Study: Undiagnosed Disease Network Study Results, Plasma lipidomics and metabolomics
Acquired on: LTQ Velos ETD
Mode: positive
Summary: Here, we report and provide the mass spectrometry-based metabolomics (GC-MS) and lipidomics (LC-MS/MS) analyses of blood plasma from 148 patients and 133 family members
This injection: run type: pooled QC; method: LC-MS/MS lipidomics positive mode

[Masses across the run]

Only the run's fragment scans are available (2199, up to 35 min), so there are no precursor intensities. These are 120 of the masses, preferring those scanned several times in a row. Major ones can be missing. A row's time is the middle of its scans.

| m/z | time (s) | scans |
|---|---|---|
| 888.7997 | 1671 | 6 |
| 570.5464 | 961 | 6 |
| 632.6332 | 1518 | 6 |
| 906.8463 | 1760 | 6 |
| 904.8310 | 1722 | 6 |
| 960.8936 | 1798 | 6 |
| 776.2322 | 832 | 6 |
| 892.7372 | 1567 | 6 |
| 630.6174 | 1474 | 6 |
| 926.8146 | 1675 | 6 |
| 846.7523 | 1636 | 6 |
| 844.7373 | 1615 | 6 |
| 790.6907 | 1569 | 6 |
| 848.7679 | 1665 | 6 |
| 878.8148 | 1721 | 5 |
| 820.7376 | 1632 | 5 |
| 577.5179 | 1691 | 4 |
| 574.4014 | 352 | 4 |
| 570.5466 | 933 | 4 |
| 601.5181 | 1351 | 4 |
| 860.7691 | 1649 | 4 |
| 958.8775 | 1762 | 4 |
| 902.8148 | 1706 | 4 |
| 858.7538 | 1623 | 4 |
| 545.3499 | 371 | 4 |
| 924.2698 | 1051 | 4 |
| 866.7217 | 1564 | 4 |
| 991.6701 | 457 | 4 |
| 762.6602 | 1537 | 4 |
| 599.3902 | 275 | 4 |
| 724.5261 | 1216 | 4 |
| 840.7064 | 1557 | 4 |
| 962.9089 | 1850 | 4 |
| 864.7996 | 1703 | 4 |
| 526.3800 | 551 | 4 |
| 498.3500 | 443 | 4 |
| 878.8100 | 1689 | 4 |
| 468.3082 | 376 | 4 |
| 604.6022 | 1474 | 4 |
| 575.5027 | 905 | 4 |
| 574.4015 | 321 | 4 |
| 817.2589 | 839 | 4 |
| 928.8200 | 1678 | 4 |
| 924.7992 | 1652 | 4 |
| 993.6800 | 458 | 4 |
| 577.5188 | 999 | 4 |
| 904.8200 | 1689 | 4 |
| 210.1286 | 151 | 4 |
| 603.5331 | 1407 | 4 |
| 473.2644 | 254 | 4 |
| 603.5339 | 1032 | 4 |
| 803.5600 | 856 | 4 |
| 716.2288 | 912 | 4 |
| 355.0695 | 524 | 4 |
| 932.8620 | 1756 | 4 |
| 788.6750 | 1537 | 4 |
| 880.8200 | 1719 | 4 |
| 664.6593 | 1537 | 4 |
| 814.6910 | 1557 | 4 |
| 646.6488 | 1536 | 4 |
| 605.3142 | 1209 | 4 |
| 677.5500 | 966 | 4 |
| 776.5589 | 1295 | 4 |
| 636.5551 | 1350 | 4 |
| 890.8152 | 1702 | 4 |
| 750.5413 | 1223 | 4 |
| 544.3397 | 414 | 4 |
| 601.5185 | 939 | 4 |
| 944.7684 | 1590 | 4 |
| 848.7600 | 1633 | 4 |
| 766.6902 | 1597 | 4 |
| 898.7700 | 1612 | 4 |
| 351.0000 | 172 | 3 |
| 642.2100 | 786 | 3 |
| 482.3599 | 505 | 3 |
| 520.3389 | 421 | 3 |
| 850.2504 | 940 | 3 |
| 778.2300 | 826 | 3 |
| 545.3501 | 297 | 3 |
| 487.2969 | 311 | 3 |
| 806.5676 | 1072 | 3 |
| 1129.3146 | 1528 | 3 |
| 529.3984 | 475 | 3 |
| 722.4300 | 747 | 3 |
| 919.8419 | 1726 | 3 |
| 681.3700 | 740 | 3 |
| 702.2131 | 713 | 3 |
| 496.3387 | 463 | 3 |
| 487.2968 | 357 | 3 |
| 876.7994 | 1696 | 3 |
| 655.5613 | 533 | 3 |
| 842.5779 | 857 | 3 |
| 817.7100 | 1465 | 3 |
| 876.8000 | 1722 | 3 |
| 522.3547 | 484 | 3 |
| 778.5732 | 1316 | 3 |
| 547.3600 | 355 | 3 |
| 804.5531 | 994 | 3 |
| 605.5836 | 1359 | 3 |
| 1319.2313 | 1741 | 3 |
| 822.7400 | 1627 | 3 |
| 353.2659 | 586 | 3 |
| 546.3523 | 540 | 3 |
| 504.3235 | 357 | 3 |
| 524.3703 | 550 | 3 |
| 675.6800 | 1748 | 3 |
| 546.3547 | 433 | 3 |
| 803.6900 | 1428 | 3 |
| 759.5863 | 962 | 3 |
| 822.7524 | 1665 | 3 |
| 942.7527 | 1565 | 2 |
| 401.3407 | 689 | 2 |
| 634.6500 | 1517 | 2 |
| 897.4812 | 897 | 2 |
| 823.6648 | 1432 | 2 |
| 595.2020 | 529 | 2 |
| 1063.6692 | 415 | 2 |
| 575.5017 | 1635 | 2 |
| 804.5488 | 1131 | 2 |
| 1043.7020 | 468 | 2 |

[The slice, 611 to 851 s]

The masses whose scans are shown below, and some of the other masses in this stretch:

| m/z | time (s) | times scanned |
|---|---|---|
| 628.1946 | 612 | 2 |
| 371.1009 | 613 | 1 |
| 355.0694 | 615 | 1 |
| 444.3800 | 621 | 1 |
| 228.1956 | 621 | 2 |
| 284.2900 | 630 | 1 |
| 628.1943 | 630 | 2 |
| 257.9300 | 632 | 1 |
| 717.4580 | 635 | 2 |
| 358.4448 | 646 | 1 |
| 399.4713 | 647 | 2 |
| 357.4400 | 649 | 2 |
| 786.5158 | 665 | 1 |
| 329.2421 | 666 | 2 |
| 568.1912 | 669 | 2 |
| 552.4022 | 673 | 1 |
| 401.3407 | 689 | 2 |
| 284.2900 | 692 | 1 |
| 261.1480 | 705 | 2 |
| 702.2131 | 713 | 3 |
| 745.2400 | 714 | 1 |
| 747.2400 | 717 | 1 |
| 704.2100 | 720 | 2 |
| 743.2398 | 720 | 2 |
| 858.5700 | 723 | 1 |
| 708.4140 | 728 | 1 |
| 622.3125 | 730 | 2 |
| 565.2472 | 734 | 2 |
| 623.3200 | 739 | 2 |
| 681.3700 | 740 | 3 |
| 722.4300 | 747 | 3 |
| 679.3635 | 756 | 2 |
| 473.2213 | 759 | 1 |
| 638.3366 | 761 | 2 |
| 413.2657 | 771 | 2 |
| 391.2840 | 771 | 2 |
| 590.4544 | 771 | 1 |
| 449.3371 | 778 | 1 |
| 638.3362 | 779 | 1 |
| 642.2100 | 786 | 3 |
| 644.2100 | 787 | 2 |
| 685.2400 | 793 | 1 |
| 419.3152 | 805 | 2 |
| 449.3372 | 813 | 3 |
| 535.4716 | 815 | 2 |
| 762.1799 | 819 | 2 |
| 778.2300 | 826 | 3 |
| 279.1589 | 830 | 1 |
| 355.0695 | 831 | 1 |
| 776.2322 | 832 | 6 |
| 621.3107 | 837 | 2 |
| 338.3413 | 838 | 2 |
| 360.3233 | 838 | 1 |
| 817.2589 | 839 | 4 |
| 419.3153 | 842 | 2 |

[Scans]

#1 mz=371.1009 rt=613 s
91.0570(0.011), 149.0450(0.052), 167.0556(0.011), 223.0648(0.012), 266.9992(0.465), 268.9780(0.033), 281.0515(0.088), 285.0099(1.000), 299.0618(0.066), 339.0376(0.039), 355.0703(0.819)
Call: Likely siloxane background ion. This scan alone may not settle the call. Estimated probability 0.93.

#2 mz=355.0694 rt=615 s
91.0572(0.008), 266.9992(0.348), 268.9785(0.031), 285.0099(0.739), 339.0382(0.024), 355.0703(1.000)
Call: Likely siloxane background ion. Estimated probability 0.95.

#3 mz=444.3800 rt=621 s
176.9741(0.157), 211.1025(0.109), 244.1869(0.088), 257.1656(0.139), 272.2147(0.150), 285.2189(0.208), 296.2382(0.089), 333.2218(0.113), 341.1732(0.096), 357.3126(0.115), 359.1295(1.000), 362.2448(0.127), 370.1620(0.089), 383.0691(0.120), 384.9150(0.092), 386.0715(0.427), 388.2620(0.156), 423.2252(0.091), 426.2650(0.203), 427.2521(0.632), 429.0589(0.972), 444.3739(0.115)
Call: Likely siloxane background ion. This scan alone may not settle the call. Estimated probability 0.93.

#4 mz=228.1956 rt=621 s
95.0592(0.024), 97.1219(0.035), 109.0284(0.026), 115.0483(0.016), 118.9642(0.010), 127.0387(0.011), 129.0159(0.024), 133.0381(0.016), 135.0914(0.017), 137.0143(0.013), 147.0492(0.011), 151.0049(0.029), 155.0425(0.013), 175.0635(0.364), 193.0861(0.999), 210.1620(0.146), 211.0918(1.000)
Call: Ion formula C13H26NO2+; adduct and structure open. This scan alone may not settle the call. Much of the strong signal is not assigned to this ion.

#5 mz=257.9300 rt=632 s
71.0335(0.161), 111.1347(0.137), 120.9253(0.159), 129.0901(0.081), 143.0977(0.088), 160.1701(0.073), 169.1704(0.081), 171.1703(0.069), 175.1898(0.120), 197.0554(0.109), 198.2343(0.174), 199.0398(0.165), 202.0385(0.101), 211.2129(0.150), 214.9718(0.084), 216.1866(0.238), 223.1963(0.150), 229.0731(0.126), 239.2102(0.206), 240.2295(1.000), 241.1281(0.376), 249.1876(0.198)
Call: No confident formula. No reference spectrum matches.

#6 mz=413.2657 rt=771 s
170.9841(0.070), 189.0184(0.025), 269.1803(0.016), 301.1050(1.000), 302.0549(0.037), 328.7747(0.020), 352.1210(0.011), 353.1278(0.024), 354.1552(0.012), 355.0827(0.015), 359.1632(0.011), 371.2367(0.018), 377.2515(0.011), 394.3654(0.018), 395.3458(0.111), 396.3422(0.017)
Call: Tentative composition C24H38NaO4+. Another ion of the same compound would help confirm this. Much of the strong signal is not assigned to this ion.

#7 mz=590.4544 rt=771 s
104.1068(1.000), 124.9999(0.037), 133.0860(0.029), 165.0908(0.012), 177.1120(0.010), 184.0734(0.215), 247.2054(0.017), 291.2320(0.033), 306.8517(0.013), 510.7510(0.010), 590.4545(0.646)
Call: A weak lead: LPC O-24:2, C32H64NO6P, [M+H]+. Estimated probability 0.67.
Assigned peaks: 590.4545 precursor; 184.0734 C5H15NO4P+; 104.1068 C5H14NO+

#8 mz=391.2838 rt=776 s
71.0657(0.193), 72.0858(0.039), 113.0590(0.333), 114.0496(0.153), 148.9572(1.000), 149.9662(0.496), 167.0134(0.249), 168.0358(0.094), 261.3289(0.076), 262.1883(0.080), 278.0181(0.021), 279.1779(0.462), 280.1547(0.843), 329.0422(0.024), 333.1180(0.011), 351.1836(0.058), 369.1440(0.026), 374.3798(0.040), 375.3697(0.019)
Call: Ion formula C24H39O4+; adduct and structure open. This scan alone may not settle the call. Much of the strong signal is not assigned to this ion.

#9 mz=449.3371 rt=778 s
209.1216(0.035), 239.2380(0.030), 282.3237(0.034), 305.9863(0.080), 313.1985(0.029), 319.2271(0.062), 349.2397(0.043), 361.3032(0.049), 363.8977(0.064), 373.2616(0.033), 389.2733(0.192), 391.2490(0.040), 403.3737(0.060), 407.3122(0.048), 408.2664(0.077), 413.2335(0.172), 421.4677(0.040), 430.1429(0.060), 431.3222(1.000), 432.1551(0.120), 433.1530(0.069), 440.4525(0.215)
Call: Tentative composition C26H45N2O4+.

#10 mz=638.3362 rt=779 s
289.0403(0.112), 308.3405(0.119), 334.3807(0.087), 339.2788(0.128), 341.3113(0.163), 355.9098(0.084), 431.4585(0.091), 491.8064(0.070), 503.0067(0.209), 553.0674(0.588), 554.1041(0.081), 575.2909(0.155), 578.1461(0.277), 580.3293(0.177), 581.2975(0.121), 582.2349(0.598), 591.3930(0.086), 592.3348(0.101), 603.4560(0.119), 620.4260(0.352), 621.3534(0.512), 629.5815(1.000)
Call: Tentative composition C33H54NO7P2+. Another ion of the same compound would help confirm this. Much of the strong signal is not assigned to this ion.

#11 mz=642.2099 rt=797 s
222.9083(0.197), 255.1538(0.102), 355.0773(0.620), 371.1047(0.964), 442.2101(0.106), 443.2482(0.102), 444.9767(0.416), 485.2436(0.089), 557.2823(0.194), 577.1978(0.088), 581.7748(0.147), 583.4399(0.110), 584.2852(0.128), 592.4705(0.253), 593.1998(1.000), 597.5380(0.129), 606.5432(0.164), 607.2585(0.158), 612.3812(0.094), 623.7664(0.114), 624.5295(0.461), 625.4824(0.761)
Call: Likely siloxane background ion. This scan alone may not settle the call. Estimated probability 0.93.

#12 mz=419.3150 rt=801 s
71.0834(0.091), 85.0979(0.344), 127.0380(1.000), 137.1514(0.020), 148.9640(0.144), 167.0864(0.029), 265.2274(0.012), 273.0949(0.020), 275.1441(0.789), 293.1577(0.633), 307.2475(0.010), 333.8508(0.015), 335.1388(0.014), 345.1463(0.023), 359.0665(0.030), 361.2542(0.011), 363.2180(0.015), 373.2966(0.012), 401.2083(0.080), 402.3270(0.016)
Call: Ion formula C26H43O4+; adduct and structure open. This scan alone may not settle the call. Much of the strong signal is not assigned to this ion.

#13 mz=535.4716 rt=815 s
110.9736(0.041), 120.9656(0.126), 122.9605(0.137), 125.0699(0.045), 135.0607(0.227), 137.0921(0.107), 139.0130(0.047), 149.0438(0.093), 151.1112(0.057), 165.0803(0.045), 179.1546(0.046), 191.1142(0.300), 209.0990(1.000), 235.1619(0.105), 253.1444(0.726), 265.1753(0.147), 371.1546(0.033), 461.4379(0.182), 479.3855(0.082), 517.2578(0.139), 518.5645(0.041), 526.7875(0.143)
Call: Ion formula C34H63O4+; adduct and structure open. This scan alone may not settle the call. Much of the strong signal is not assigned to this ion.

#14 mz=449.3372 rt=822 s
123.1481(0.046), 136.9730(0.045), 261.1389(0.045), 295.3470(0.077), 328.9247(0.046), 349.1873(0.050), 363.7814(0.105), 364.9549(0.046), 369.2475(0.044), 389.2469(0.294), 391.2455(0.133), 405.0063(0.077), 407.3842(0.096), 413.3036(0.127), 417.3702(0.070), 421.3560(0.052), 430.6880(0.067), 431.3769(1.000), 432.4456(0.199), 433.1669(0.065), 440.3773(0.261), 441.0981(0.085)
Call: Tentative composition C26H45N2O4+. This scan alone may not settle the call. Much of the strong signal is not assigned to this ion.

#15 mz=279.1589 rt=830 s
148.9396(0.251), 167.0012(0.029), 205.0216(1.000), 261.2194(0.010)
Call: Ion formula C16H23O4+; adduct and structure open. This scan alone may not settle the call. Much of the strong signal is not assigned to this ion.

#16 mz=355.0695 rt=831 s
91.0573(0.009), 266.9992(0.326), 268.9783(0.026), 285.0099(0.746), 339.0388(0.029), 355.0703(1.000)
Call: Likely siloxane background ion. Estimated probability 0.95.

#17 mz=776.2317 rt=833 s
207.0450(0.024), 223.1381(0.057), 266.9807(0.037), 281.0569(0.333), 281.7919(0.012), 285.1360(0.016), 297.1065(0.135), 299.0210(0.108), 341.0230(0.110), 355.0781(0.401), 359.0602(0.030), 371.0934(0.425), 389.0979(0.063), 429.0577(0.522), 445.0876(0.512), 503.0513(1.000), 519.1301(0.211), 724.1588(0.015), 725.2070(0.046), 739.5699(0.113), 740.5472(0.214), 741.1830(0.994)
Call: Likely siloxane background ion. This scan alone may not settle the call. Estimated probability 0.93.

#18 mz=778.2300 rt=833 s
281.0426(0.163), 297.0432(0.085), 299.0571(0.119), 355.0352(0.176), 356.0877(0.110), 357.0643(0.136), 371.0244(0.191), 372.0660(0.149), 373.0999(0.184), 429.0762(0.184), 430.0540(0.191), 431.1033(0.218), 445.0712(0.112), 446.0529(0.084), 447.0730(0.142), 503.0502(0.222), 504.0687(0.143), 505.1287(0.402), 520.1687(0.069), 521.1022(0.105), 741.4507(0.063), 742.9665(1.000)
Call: Likely siloxane background ion. This scan alone may not settle the call. Estimated probability 0.93.

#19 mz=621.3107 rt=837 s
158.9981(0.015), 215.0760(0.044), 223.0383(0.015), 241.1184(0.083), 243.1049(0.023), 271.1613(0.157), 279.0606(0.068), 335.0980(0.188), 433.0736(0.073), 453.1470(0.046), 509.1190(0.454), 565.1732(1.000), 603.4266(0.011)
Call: Ion formula C33H51O7P2+; adduct and structure open. This scan alone may not settle the call. Much of the strong signal is not assigned to this ion.

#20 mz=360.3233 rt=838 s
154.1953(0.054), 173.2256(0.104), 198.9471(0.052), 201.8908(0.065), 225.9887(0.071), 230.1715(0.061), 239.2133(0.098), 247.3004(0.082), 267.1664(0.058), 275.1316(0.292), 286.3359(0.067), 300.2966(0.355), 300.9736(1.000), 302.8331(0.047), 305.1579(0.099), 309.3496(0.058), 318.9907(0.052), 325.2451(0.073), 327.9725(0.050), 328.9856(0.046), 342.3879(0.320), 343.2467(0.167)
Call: Tentative composition C22H43NNaO+. Another ion of the same compound would help confirm this. Much of the strong signal is not assigned to this ion.

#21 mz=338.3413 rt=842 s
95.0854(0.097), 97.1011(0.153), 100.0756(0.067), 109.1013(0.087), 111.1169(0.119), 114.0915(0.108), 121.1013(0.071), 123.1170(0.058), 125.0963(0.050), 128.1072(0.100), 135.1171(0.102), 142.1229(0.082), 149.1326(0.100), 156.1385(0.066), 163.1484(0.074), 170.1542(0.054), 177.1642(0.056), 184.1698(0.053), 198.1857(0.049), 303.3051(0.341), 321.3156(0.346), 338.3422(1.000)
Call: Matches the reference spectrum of FA 22:1 amide: C22H43NO, ion [M+H]+.
Assigned peaks: 338.3422 precursor; 321.3156 C22H41O+ loss of NH3; 303.3051 C22H39+ loss of H2O + NH3; 198.1857 C12H24NO+; 184.1698 C11H22NO+; 177.1642 C13H21+; 170.1542 C10H20NO+; 163.1484 C12H19+; 156.1385 C9H18NO+; 149.1326 C11H17+; 142.1229 C8H16NO+; 135.1171 C10H15+; 128.1072 C7H14NO+; 123.1170 C9H15+; 121.1013 C9H13+; 114.0915 C6H12NO+; 111.1169 C8H15+; 109.1013 C8H13+; 97.1011 C7H13+

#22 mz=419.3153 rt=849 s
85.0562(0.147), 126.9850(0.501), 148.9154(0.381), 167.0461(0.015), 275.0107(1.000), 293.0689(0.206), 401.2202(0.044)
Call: Tentative composition C26H43O4+. This scan alone may not settle the call. Much of the strong signal is not assigned to this ion.

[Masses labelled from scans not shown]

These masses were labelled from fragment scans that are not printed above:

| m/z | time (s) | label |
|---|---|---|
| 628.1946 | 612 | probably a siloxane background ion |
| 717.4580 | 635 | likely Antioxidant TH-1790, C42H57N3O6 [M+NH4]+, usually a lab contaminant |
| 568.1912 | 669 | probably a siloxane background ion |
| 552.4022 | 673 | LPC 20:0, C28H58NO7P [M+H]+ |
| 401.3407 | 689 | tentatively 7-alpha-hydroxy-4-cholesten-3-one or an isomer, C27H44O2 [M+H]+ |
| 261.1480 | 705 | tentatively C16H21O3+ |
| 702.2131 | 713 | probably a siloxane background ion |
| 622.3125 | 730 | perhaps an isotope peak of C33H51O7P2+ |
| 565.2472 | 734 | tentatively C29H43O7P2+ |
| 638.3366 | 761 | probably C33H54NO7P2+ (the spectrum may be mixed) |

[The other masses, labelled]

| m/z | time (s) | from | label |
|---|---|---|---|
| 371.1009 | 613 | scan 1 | probably a siloxane background ion |
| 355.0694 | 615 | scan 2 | probably a siloxane background ion |
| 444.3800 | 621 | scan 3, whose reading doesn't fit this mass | not assigned |
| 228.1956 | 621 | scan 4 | probably C13H26NO2+ (the spectrum may be mixed) |
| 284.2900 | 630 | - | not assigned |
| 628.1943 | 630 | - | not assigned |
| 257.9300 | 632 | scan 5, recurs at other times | not assigned (perhaps background, or a peak's tail) |
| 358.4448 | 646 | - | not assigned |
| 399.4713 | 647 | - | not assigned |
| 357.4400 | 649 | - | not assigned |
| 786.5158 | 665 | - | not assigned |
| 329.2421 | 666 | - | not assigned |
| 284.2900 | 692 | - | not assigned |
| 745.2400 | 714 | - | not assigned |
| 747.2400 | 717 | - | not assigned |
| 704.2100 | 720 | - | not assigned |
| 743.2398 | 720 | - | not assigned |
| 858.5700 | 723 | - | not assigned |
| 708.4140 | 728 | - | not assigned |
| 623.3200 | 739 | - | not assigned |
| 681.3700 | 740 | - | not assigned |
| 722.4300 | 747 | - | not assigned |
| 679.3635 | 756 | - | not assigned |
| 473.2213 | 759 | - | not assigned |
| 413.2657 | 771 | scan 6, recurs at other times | tentatively C24H38NaO4+ (the spectrum may be mixed) (perhaps background, or a peak's tail) |
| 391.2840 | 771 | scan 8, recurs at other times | probably C24H39O4+ (the spectrum may be mixed) (perhaps background, or a peak's tail) |
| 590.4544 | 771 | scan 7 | tentatively LPC O-24:2, C32H64NO6P [M+H]+ |
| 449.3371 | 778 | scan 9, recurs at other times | tentatively C26H45N2O4+ (perhaps background, or a peak's tail) |
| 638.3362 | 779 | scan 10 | tentatively C33H54NO7P2+ (the spectrum may be mixed) |
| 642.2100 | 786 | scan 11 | probably a siloxane background ion |
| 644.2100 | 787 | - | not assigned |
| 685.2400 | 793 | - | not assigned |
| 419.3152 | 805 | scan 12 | probably C26H43O4+ (the spectrum may be mixed) |
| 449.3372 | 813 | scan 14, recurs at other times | tentatively C26H45N2O4+ (the spectrum may be mixed) (perhaps background, or a peak's tail) |
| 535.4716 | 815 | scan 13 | probably C34H63O4+ (the spectrum may be mixed) |
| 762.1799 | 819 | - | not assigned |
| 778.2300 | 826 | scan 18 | probably a siloxane background ion |
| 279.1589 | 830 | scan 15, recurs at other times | probably C16H23O4+ (the spectrum may be mixed) (perhaps background, or a peak's tail) |
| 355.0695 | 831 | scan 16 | probably a siloxane background ion |
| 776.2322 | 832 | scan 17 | probably a siloxane background ion |
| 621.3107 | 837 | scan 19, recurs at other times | probably C33H51O7P2+ (the spectrum may be mixed) (perhaps background, or a peak's tail) |
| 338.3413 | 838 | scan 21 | putatively FA 22:1 amide, C22H43NO [M+H]+, usually a lab contaminant |
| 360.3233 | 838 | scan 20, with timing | probably [M+Na]+ of the molecule that gives 338.3413 (putatively FA 22:1 amide), usually a lab contaminant |
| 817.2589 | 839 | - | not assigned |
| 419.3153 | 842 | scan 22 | tentatively C26H43O4+ (the spectrum may be mixed) |

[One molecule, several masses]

- At 838 s, 2 masses probably come from one molecule, putatively FA 22:1 amide (C22H43NO), usually a lab contaminant: 338.3413 [M+H]+ and 360.3233 [M+Na]+.